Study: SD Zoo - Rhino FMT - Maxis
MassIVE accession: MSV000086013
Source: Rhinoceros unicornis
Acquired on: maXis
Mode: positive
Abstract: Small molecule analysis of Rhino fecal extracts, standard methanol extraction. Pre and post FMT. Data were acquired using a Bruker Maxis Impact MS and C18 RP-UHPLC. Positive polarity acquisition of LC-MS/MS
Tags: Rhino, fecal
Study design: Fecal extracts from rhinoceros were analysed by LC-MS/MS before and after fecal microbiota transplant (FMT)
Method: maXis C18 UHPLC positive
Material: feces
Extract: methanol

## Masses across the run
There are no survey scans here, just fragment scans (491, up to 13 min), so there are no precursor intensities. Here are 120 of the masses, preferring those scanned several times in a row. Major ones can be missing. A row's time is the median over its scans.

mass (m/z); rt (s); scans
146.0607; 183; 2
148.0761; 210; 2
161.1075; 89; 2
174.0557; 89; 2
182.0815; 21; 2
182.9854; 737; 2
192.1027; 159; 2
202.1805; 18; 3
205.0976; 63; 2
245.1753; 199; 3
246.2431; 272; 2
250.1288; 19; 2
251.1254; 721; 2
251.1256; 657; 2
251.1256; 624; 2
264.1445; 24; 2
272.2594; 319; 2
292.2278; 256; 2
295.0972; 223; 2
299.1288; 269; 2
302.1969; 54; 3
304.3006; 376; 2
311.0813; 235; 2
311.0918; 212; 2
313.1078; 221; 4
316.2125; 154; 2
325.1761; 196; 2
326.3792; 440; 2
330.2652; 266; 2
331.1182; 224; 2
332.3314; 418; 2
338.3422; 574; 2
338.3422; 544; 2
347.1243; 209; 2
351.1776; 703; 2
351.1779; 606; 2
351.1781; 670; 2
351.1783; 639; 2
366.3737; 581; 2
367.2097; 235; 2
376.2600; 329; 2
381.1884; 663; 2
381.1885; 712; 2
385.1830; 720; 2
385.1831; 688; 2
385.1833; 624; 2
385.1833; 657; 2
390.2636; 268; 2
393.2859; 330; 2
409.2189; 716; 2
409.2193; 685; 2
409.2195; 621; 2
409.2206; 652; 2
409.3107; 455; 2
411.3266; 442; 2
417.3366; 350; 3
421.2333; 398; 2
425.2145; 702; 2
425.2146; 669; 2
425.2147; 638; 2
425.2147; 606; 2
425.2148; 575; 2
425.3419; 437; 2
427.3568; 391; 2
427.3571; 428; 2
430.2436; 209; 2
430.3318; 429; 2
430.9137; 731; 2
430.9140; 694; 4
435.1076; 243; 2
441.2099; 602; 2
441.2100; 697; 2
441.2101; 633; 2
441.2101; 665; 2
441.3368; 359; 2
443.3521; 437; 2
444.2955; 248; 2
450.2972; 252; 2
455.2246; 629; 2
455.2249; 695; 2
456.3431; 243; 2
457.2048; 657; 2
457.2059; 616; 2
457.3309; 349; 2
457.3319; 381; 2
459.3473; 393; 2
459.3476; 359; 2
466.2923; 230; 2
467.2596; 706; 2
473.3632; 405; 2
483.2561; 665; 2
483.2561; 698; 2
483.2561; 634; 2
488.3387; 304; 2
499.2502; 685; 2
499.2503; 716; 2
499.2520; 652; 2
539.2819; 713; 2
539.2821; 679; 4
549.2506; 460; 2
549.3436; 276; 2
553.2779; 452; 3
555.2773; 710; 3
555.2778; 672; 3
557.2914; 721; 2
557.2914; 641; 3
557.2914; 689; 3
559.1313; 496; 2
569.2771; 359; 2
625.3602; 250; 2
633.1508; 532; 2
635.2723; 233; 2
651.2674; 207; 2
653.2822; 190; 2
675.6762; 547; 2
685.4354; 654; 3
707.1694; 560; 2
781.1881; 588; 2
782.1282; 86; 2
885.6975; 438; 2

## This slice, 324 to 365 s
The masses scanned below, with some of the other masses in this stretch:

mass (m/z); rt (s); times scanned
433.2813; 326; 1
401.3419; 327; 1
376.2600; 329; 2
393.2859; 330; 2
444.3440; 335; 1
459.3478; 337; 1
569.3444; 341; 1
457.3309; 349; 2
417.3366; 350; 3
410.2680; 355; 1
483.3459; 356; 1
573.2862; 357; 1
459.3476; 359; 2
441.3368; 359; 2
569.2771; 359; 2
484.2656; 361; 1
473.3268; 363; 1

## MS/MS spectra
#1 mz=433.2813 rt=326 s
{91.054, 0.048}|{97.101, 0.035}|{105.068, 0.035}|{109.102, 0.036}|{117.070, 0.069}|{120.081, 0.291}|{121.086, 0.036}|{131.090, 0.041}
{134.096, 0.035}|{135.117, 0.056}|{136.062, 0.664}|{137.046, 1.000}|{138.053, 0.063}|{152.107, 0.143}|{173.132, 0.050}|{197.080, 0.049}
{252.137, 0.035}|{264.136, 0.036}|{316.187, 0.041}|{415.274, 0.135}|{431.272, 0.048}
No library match. Formula: undetermined. Low-mass fragments fit 135.117 C10H15+, 120.081 C8H10N+, 117.070 C9H9+. Possible markers: 120.081 (phenylalanine immonium).

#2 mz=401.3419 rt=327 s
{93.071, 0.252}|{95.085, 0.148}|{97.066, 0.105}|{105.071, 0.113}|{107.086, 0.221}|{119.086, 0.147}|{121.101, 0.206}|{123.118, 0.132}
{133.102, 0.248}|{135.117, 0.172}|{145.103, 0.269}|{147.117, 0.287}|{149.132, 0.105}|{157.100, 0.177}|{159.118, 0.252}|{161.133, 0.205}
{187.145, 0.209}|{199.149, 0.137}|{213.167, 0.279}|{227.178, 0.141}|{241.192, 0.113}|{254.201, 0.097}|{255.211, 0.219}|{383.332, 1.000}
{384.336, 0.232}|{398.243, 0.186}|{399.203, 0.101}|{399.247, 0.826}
Ion formula C27H45O2+; adduct and structure open. Likely class: Steroids and steroid derivatives.
Fragment ions: 93.071 = C7H9+; 97.066 = C6H9O+; 105.071 = C8H9+; 107.086 = C8H11+; 119.086 = C9H11+; 121.101 = C9H13+; 123.118 = C9H15+; 133.102 = C10H13+; 135.117 = C10H15+; 147.117 = C11H15+; 159.118 = C12H15+; 161.133 = C12H17+; 199.149 = C15H19+; 255.211 = C19H27+; 383.332 = C27H43O+ (H2O lost)
Ranked candidates: 5beta-cholestane-3alpha,7alpha,12alpha,26-tetrol, CC(CO)CCCC(C)C1CCC2C3C(O)CC4CC(O)CCC4(C)C3CC(O)C12C as [M+H-2H2O]+, p=0.04; Colestolone, CC(C)CCCC(C)C1CC(=O)C2=C3CCC4CC(O)CCC4(C)C3CCC21C as [M+H]+, p=0.04; 25-epoxycholesterol, CC(CCC1OC1(C)C)C1CCC2C3CC=C4CC(O)CCC4(C)C3CCC12C as [M+H]+, p=0.03; something else, p=0.89

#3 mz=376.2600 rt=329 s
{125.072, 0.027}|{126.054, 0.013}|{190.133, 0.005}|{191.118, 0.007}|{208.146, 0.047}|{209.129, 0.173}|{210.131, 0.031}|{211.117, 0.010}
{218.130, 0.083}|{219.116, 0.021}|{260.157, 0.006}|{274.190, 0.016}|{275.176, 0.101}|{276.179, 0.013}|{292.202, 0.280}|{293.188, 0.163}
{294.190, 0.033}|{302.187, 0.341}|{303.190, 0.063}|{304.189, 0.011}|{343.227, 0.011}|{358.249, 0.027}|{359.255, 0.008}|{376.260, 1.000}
[M+H]+ of C21H33N3O3, probably CC(C)(C)C(=O)Nc1cc(NC(=O)C(C)(C)C)cc(NC(=O)C(C)(C)C)c1. Likely class: Benzene and substituted derivatives.
Fragment ions: 125.072 = C6H9N2O+; 208.146 = C11H18N3O+; 209.129 = C11H17N2O2+; 218.130 = C12H16N3O+; 275.176 = C16H23N2O2+ from *c1cc(NC(=O)C(C)(C)C)cc(NC(=O)C(C)(C)C)c1; 292.202 = C16H26N3O2+ from *Nc1cc(NC(=O)C(C)(C)C)cc(NC(=O)C(C)(C)C)c1; 293.188 = C16H25N2O3+ (C5H9N lost); 302.187 = C17H24N3O2+ (C4H10O lost); 358.249 = C21H32N3O2+ (H2O lost); 376.260 = C21H34N3O3+ precursor
Ranked candidates for C21H33N3O3 [M+H]+: CC(C)(C)C(=O)Nc1cc(NC(=O)C(C)(C)C)cc(NC(=O)C(C)(C)C)c1, p=0.71; something else, p=0.29

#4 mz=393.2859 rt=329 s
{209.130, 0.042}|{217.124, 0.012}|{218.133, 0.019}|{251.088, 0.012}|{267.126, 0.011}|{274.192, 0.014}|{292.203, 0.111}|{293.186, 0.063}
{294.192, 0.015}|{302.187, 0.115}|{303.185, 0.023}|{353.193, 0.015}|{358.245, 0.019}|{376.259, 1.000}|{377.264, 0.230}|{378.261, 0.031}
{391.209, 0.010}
Appears at about the same time as scan 3, and together they fit one molecule, C21H33N3O3, as [M+H]+ there and [M+NH4]+ here. Tentatively CC(C)(C)C(=O)Nc1cc(NC(=O)C(C)(C)C)cc(NC(=O)C(C)(C)C)c1 (C21H33N3O3, [M+NH4]+).
Fragment ions: 209.130 = C11H17N2O2+; 292.203 = C16H26N3O2+; 293.186 = C16H25N2O3+; 376.259 = C21H34N3O3+ (NH3 lost)
Ranked candidates for C21H33N3O3 [M+NH4]+: CC(C)(C)C(=O)Nc1cc(NC(=O)C(C)(C)C)cc(NC(=O)C(C)(C)C)c1, p=0.67; N-[3,5-bis(2-methylbutanoylamino)phenyl]-2-methylbutanamide, CCC(C)C(=O)Nc1cc(NC(=O)C(C)CC)cc(NC(=O)C(C)CC)c1, p=0.05; something else, p=0.28

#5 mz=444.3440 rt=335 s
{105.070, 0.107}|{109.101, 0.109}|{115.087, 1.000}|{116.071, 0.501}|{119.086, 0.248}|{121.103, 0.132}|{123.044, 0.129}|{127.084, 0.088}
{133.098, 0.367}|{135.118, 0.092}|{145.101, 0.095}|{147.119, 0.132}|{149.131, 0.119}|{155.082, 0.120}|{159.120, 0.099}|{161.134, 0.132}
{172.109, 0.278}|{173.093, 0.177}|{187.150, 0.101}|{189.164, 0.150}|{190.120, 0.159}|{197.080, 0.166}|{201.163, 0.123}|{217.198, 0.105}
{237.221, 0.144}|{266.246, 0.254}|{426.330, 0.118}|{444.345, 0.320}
Ion formula probably C23H46N3O5+.
Fragment ions: 105.070 = C8H9+; 109.101 = C8H13+; 115.087 = C5H11N2O+; 116.071 = C5H10NO2+; 119.086 = C9H11+; 133.098 = C5H13N2O2+; 135.118 = C10H15+; 155.082 = C7H11N2O2+; 161.134 = C12H17+; 172.109 = C7H14N3O2+; 173.093 = C7H13N2O3+; 187.150 = C14H19+; 189.164 = C14H21+; 190.120 = C7H16N3O3+; 197.080 = C8H11N3O3+•; 444.345 = C23H46N3O5+ precursor

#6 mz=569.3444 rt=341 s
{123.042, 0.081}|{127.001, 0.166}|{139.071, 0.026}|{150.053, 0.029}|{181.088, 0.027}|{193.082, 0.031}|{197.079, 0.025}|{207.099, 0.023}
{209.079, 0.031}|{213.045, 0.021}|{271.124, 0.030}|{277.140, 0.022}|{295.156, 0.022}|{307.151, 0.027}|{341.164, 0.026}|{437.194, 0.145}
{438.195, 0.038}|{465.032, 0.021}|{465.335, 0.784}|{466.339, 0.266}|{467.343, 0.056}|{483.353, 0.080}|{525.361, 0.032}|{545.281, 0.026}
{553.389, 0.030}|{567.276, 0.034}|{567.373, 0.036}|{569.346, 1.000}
Ion formula probably C32H50NaO7+. This scan alone may not settle the call.
Fragment ions: 127.001 = C3H4NaO4+; 569.346 = C32H50NaO7+ precursor

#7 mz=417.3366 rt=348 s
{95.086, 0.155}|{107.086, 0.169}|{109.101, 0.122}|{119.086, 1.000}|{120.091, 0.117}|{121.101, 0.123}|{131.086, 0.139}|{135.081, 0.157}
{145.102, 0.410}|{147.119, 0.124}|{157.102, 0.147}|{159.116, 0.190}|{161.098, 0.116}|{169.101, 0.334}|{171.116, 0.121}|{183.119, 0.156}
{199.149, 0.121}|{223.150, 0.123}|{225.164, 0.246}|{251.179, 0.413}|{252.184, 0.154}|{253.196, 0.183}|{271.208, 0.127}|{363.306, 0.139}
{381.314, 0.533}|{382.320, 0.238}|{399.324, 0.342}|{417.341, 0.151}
Ion formula C27H45O3+; adduct and structure open.
Fragment ions: 95.086 = C7H11+; 107.086 = C8H11+; 109.101 = C8H13+; 119.086 = C9H11+; 121.101 = C9H13+; 131.086 = C10H11+; 135.081 = C9H11O+; 145.102 = C11H13+; 157.102 = C12H13+; 169.101 = C13H13+; 183.119 = C14H15+; 199.149 = C15H19+; 223.150 = C17H19+; 225.164 = C17H21+; 271.208 = C19H27O+; 363.306 = C27H39+ (3 H2O lost); 417.341 = C27H45O3+ precursor

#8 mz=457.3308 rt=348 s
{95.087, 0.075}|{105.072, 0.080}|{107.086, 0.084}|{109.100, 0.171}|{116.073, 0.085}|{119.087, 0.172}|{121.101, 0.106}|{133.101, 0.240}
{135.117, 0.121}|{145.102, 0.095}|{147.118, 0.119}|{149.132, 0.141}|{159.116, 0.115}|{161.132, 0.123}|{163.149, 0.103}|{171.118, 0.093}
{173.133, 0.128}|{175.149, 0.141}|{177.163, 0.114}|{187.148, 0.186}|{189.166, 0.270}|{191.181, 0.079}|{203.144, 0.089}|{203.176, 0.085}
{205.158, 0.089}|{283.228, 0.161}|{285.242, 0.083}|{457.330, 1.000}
Ion formula C29H45O4+; adduct and structure open.
Fragment ions: 95.087 = C7H11+; 107.086 = C8H11+; 121.101 = C9H13+; 133.101 = C10H13+; 135.117 = C10H15+; 145.102 = C11H13+; 147.118 = C11H15+; 149.132 = C11H17+; 161.132 = C12H17+; 163.149 = C12H19+; 171.118 = C13H15+; 173.133 = C13H17+; 175.149 = C13H19+; 187.148 = C14H19+; 191.181 = C14H23+; 203.144 = C14H19O+; 205.158 = C14H21O+; 283.228 = C17H31O3+; 285.242 = C17H33O3+; 457.330 = C29H45O4+ precursor

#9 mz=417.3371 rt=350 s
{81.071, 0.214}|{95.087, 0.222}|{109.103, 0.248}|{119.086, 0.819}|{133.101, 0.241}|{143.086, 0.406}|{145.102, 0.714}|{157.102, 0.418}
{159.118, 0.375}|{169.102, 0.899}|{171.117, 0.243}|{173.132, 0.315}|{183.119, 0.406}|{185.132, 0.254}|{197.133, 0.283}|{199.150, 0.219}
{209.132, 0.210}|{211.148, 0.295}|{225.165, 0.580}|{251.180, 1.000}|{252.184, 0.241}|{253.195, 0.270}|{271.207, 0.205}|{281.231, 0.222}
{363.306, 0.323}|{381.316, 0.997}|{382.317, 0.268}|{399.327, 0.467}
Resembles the [M+H-2H2O]+ spectrum of a known compound (CC(CCCC(C)C1CCC2C3C(O)CC4CC(O)C(O)CC4(C)C3CC(O)C12C)C(=O)O, m/z 431.3156); the precursor differs by +H2 -O. (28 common, 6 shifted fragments) That gives C27H45O3+. The link is tentative.
Fragment ions: 119.086 = C9H11+; 133.101 = C10H13+; 143.086 = C11H11+; 145.102 = C11H13+; 157.102 = C12H13+; 159.118 = C12H15+; 169.102 = C13H13+; 171.117 = C13H15+; 183.119 = C14H15+; 185.132 = C14H17+; 197.133 = C15H17+; 199.150 = C15H19+; 211.148 = C16H19+; 225.165 = C17H21+; 271.207 = C19H27O+; 363.306 = C27H39+ (3 H2O lost); 381.316 = C27H41O+ (2 H2O lost); 399.327 = C27H43O2+ (H2O lost)

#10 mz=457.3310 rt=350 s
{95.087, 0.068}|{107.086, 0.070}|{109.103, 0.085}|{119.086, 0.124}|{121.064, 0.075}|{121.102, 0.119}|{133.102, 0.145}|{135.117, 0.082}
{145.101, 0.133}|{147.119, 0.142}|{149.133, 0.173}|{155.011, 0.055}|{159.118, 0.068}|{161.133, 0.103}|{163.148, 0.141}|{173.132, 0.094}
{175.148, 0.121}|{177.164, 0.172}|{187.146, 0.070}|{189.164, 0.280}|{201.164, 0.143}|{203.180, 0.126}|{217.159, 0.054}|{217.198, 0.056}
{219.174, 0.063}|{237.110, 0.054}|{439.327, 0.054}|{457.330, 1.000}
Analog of 3-Hydroxy-11-ursen-28,13-olide (CC1CCC23CCC4(C)C5(C)CCC6C(C)(C)C(O)CCC6(C)C5C=CC4(OC2=O)C3C1C); mass difference +1.9793, +O -CH2. (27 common, 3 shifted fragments) Formula C29H44O4, [M+H]+. The scaffold is a hypothesis.
Fragment ions: 107.086 = C8H11+; 119.086 = C9H11+; 121.102 = C9H13+; 133.102 = C10H13+; 135.117 = C10H15+; 145.101 = C11H13+; 149.133 = C11H17+; 159.118 = C12H15+; 161.133 = C12H17+; 163.148 = C12H19+; 173.132 = C13H17+; 175.148 = C13H19+; 177.164 = C13H21+; 189.164 = C14H21+; 201.164 = C15H21+; 203.180 = C15H23+; 217.159 = C15H21O+; 457.330 = C29H45O4+ precursor

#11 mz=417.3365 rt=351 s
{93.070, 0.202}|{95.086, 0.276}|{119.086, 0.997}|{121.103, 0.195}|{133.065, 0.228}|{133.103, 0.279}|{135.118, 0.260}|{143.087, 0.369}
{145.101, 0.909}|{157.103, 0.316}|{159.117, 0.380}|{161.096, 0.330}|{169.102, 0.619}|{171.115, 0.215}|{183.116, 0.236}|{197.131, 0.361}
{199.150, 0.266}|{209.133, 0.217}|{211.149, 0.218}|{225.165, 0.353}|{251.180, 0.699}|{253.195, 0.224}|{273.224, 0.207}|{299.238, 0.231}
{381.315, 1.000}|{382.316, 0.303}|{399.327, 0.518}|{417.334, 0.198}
Ion formula C27H45O3+; adduct and structure open. Likely class: Steroids and steroid derivatives.
Fragment ions: 93.070 = C7H9+; 95.086 = C7H11+; 119.086 = C9H11+; 133.065 = C9H9O+; 135.118 = C10H15+; 143.087 = C11H11+; 145.101 = C11H13+; 159.117 = C12H15+; 161.096 = C11H13O+; 169.102 = C13H13+; 183.116 = C14H15+; 199.150 = C15H19+; 209.133 = C16H17+; 211.149 = C16H19+; 225.165 = C17H21+; 273.224 = C19H29O+; 299.238 = C21H31O+; 381.315 = C27H41O+ (2 H2O lost); 399.327 = C27H43O2+ (H2O lost); 417.334 = C27H45O3+ precursor

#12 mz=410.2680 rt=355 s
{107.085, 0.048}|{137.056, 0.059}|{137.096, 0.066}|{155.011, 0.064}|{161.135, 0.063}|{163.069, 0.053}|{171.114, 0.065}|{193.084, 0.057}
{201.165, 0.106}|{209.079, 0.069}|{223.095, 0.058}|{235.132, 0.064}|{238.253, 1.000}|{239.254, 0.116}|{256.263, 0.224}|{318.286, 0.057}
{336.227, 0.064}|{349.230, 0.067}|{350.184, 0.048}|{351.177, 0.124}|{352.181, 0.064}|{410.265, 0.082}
Likely the lipid LPE O-14:1 (C19H40NO6P, [M+H]+). This scan alone may not settle the call.
Fragment ions: 107.085 = C8H11+; 137.096 = C9H13O+; 155.011 = C3H8O5P+; 201.165 = C15H21+; 238.253 = C16H32N+; 256.263 = C16H34NO+; 410.265 = C19H41NO6P+ precursor

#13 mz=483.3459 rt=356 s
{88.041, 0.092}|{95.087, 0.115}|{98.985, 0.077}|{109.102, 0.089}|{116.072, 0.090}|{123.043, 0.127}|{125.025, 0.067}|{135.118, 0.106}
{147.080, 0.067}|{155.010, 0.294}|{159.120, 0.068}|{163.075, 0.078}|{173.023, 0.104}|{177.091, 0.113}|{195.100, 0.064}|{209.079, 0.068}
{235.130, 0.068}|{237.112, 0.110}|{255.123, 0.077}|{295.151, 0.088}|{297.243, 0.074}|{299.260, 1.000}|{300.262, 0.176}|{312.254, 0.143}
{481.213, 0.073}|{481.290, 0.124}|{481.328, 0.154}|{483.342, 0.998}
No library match. Formula: undetermined. Low-mass fragments fit 116.072 C5H10NO2+, 109.102 C8H13+.

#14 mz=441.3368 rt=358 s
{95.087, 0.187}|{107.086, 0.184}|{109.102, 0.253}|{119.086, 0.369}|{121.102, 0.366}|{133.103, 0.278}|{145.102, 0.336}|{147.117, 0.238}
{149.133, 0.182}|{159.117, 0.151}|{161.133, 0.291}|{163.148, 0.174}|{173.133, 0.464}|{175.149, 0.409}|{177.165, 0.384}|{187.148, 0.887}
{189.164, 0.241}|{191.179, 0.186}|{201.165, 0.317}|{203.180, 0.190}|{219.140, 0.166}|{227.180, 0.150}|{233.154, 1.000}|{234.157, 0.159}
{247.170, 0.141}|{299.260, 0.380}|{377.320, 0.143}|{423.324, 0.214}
Level 3: related to the [M+H]+ ion of Platanic acid, CC(=O)C1CCC2(C(=O)O)CCC3(C)C(CCC4C5(C)CCC(O)C(C)(C)C5CCC43C)C12, with -H2O (-18.0106 Da). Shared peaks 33, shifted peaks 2. Ion formula C29H45O3+. The link is tentative.
Fragment ions: 95.087 = C7H11+; 107.086 = C8H11+; 109.102 = C8H13+; 119.086 = C9H11+; 121.102 = C9H13+; 145.102 = C11H13+; 147.117 = C11H15+; 149.133 = C11H17+; 159.117 = C12H15+; 161.133 = C12H17+; 163.148 = C12H19+; 173.133 = C13H17+; 175.149 = C13H19+; 177.165 = C13H21+; 187.148 = C14H19+; 189.164 = C14H21+; 191.179 = C14H23+; 201.165 = C15H21+; 203.180 = C15H23+; 219.140 = C14H19O2+; 233.154 = C15H21O2+; 377.320 = C28H41+ (CH2O2 + H2O lost)

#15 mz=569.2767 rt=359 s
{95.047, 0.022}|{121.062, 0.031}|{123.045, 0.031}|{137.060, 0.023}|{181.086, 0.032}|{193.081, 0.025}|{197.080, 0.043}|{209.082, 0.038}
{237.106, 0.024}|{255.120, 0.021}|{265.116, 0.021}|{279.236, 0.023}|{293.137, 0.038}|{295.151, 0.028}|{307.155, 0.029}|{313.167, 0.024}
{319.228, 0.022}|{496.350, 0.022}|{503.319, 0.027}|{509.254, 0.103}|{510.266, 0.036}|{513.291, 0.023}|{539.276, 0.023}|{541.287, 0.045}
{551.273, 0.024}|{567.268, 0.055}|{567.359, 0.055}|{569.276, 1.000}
Ion formula probably C33H37N4O5+.

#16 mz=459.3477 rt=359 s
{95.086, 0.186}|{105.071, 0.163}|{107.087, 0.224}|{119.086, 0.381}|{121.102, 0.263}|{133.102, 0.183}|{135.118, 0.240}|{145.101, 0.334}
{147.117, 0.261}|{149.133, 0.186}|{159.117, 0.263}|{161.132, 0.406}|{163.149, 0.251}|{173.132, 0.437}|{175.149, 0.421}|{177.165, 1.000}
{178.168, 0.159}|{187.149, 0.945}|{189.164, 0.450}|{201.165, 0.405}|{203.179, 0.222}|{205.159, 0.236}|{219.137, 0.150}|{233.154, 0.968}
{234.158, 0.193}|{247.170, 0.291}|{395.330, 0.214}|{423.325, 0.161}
Ion C29H47O4+, likely [M+H]+ of C29H46O4; structure open. Likely class: Prenol lipids.
Fragment ions: 95.086 = C7H11+; 105.071 = C8H9+; 107.087 = C8H11+; 119.086 = C9H11+; 121.102 = C9H13+; 133.102 = C10H13+; 135.118 = C10H15+; 145.101 = C11H13+; 147.117 = C11H15+; 149.133 = C11H17+; 159.117 = C12H15+; 161.132 = C12H17+; 163.149 = C12H19+; 173.132 = C13H17+; 175.149 = C13H19+; 177.165 = C13H21+; 187.149 = C14H19+; 189.164 = C14H21+; 201.165 = C15H21+; 203.179 = C15H23+; 205.159 = C14H21O+; 219.137 = C14H19O2+; 233.154 = C15H21O2+; 247.170 = C16H23O2+; 395.330 = C28H43O+ (CH2O2 + H2O lost); 423.325 = C29H43O2+ (2 H2O lost)

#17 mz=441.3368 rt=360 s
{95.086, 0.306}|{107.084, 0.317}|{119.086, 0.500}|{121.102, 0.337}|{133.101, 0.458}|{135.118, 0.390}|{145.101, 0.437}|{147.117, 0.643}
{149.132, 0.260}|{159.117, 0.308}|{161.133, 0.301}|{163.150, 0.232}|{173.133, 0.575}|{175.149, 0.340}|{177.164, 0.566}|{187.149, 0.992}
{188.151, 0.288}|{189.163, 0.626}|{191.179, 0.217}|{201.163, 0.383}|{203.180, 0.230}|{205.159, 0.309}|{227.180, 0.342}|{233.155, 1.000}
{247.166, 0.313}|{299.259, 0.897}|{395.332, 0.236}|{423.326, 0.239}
Comes out with scan 16, and the two masses fit one molecule, C29H46O4, as [M+H]+ there and [M+H-H2O]+ here. That would make the ion C29H45O3+.
Fragment ions: 95.086 = C7H11+; 119.086 = C9H11+; 121.102 = C9H13+; 133.101 = C10H13+; 135.118 = C10H15+; 145.101 = C11H13+; 147.117 = C11H15+; 159.117 = C12H15+; 161.133 = C12H17+; 173.133 = C13H17+; 175.149 = C13H19+; 177.164 = C13H21+; 187.149 = C14H19+; 203.180 = C15H23+; 205.159 = C14H21O+; 227.180 = C17H23+; 233.155 = C15H21O2+; 299.259 = C18H35O3+; 395.332 = C28H43O+ (CH2O2 lost); 423.326 = C29H43O2+ (H2O lost)

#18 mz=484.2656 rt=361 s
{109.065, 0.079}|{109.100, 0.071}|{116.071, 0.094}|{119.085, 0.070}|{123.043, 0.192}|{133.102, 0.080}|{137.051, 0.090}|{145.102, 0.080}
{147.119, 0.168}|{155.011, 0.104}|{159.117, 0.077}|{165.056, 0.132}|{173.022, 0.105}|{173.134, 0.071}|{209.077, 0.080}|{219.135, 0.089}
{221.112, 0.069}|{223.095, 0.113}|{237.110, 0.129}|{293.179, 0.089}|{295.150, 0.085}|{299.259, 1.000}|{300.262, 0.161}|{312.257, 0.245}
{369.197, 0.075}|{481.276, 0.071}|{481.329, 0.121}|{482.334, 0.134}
Ion formula probably C21H43NO9P+. Likely class: Glycerophospholipids. This scan alone may not settle the call.
Fragment ions: 109.065 = C7H9O+; 116.071 = C5H10NO2+; 119.085 = C9H11+; 133.102 = C10H13+; 145.102 = C11H13+; 155.011 = C3H8O5P+; 159.117 = C12H15+; 165.056 = C9H9O3+; 173.022 = C3H10O6P+; 299.259 = C18H35O3+

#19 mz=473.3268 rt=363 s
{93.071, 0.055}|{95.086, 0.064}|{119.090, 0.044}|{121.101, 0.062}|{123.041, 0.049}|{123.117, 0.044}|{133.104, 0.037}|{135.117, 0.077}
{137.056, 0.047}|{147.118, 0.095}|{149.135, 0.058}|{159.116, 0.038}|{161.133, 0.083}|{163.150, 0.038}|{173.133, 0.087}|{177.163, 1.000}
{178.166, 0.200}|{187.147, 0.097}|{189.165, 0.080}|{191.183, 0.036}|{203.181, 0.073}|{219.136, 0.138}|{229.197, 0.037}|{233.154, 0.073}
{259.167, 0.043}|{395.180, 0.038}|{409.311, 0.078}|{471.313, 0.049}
Ion formula probably C29H45O5+.
Fragment ions: 93.071 = C7H9+; 95.086 = C7H11+; 121.101 = C9H13+; 123.117 = C9H15+; 135.117 = C10H15+; 147.118 = C11H15+; 161.133 = C12H17+; 173.133 = C13H17+; 177.163 = C13H21+; 189.165 = C14H21+; 203.181 = C15H23+; 233.154 = C15H21O2+; 409.311 = C28H41O2+ (CH2O2 + H2O lost)

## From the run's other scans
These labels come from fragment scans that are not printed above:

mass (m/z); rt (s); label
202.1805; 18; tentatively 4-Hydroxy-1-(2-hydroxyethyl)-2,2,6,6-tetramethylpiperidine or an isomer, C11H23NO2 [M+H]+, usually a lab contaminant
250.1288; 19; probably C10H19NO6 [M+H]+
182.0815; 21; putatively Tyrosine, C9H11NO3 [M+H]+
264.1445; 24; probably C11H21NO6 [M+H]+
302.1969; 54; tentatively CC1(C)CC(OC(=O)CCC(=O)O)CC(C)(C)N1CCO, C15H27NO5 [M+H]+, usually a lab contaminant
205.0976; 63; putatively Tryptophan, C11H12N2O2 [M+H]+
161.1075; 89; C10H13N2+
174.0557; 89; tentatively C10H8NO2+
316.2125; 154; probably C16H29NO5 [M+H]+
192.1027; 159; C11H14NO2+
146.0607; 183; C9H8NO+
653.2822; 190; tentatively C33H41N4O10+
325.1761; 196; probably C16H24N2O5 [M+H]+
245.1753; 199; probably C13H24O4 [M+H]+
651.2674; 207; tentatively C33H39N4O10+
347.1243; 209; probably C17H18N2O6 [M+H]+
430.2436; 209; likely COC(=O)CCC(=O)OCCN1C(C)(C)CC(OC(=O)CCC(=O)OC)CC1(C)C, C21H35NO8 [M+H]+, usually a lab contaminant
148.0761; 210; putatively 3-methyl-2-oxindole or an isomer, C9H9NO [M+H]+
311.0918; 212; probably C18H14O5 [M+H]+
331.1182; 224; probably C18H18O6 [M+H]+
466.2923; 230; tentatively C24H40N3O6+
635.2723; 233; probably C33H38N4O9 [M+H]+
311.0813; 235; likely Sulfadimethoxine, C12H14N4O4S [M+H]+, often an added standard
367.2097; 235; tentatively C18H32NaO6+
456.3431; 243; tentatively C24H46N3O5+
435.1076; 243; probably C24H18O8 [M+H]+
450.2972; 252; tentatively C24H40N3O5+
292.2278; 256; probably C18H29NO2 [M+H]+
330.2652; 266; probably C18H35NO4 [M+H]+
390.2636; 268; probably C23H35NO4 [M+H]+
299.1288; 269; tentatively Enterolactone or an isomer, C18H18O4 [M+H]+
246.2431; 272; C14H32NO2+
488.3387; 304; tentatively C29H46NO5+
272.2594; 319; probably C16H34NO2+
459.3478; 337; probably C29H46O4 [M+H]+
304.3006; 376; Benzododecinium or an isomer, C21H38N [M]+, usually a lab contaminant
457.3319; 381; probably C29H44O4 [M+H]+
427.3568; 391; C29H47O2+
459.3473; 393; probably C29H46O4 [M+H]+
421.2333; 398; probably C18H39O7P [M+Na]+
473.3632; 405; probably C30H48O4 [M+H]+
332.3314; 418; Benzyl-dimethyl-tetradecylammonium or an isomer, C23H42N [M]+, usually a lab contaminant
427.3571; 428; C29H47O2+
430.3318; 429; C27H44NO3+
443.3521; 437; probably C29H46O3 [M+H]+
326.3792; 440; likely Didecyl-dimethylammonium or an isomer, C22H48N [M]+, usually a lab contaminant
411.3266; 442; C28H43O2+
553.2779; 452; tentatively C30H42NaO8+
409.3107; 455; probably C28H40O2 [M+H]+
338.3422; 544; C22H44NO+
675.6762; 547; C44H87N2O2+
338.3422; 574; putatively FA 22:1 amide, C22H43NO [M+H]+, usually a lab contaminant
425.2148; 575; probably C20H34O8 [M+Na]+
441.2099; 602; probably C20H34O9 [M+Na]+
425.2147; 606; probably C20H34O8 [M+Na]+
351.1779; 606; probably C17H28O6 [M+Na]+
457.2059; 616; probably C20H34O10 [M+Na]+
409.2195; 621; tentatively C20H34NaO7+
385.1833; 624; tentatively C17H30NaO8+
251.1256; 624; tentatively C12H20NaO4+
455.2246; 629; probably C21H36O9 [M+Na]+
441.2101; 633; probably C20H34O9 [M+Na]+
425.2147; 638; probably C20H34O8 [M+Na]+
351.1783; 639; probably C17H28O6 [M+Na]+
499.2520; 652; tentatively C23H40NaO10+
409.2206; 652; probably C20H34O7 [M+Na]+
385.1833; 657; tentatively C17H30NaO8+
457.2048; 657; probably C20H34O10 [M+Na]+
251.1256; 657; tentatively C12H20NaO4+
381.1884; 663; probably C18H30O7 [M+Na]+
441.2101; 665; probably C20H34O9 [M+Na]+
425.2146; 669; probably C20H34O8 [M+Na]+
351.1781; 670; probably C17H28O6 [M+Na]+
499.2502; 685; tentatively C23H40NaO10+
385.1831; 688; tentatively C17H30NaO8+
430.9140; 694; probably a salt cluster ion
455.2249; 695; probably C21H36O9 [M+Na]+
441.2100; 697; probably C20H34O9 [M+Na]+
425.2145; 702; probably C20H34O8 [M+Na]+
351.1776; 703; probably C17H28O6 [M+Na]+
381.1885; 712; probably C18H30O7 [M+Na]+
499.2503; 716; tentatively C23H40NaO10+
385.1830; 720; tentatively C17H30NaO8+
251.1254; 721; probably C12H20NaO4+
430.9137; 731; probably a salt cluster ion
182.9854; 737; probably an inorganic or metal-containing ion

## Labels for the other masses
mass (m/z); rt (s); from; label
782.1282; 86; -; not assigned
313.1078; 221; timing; probably [M+H-H2O]+ of the molecule that gives 331.1182 (C18H18O6)
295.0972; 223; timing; probably [M+H-2H2O]+ of the molecule that gives 331.1182 (C18H18O6)
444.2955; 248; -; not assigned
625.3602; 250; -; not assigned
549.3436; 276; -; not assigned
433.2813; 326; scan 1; not assigned
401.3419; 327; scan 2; C27H45O2+
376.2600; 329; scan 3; likely CC(C)(C)C(=O)Nc1cc(NC(=O)C(C)(C)C)cc(NC(=O)C(C)(C)C)c1, C21H33N3O3 [M+H]+, usually a lab contaminant
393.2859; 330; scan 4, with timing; probably [M+NH4]+ of the molecule that gives 376.2600 (C21H33N3O3), usually a lab contaminant
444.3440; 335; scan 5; tentatively C23H46N3O5+
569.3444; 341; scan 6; tentatively C32H50NaO7+
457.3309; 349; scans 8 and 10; probably C29H44O4 [M+H]+
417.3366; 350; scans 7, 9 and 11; C27H45O3+
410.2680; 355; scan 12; likely LPE O-14:1, C19H40NO6P [M+H]+
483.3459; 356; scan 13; not assigned
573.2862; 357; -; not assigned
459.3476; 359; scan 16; probably C29H46O4 [M+H]+
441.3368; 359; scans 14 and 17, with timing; probably [M+H-H2O]+ of the molecule that gives 459.3476 (C29H46O4)
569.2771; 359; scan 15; tentatively C33H37N4O5+
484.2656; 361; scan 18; tentatively C21H43NO9P+
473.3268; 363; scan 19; tentatively C29H45O5+
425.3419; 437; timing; probably [M+H-H2O]+ of the molecule that gives 443.3521 (C29H46O3)
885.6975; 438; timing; probably [2M+H]+ of the molecule that gives 443.3521 (C29H46O3)
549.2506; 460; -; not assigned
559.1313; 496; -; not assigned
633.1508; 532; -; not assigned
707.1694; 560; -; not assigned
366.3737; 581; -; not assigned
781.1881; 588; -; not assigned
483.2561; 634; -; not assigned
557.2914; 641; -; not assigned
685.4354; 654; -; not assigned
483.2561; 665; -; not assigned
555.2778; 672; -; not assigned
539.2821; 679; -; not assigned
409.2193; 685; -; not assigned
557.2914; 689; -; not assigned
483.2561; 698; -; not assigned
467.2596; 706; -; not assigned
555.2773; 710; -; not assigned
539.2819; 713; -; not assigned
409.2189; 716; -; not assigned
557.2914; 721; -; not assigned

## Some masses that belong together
- At 224 s, 3 masses probably come from one molecule, C18H18O6: 331.1182 [M+H]+, 313.1078 [M+H-H2O]+ and 295.0972 [M+H-2H2O]+.
- At 329 s, 2 masses probably come from one molecule, likely CC(C)(C)C(=O)Nc1cc(NC(=O)C(C)(C)C)cc(NC(=O)C(C)(C)C)c1 (C21H33N3O3), usually a lab contaminant: 376.2600 [M+H]+ and 393.2859 [M+NH4]+.
- At 359 s, 2 masses probably come from one molecule, C29H46O4: 459.3476 [M+H]+ and 441.3368 [M+H-H2O]+.
- At 437 s, 3 masses probably come from one molecule, C29H46O3: 443.3521 [M+H]+, 425.3419 [M+H-H2O]+ and 885.6975 [2M+H]+.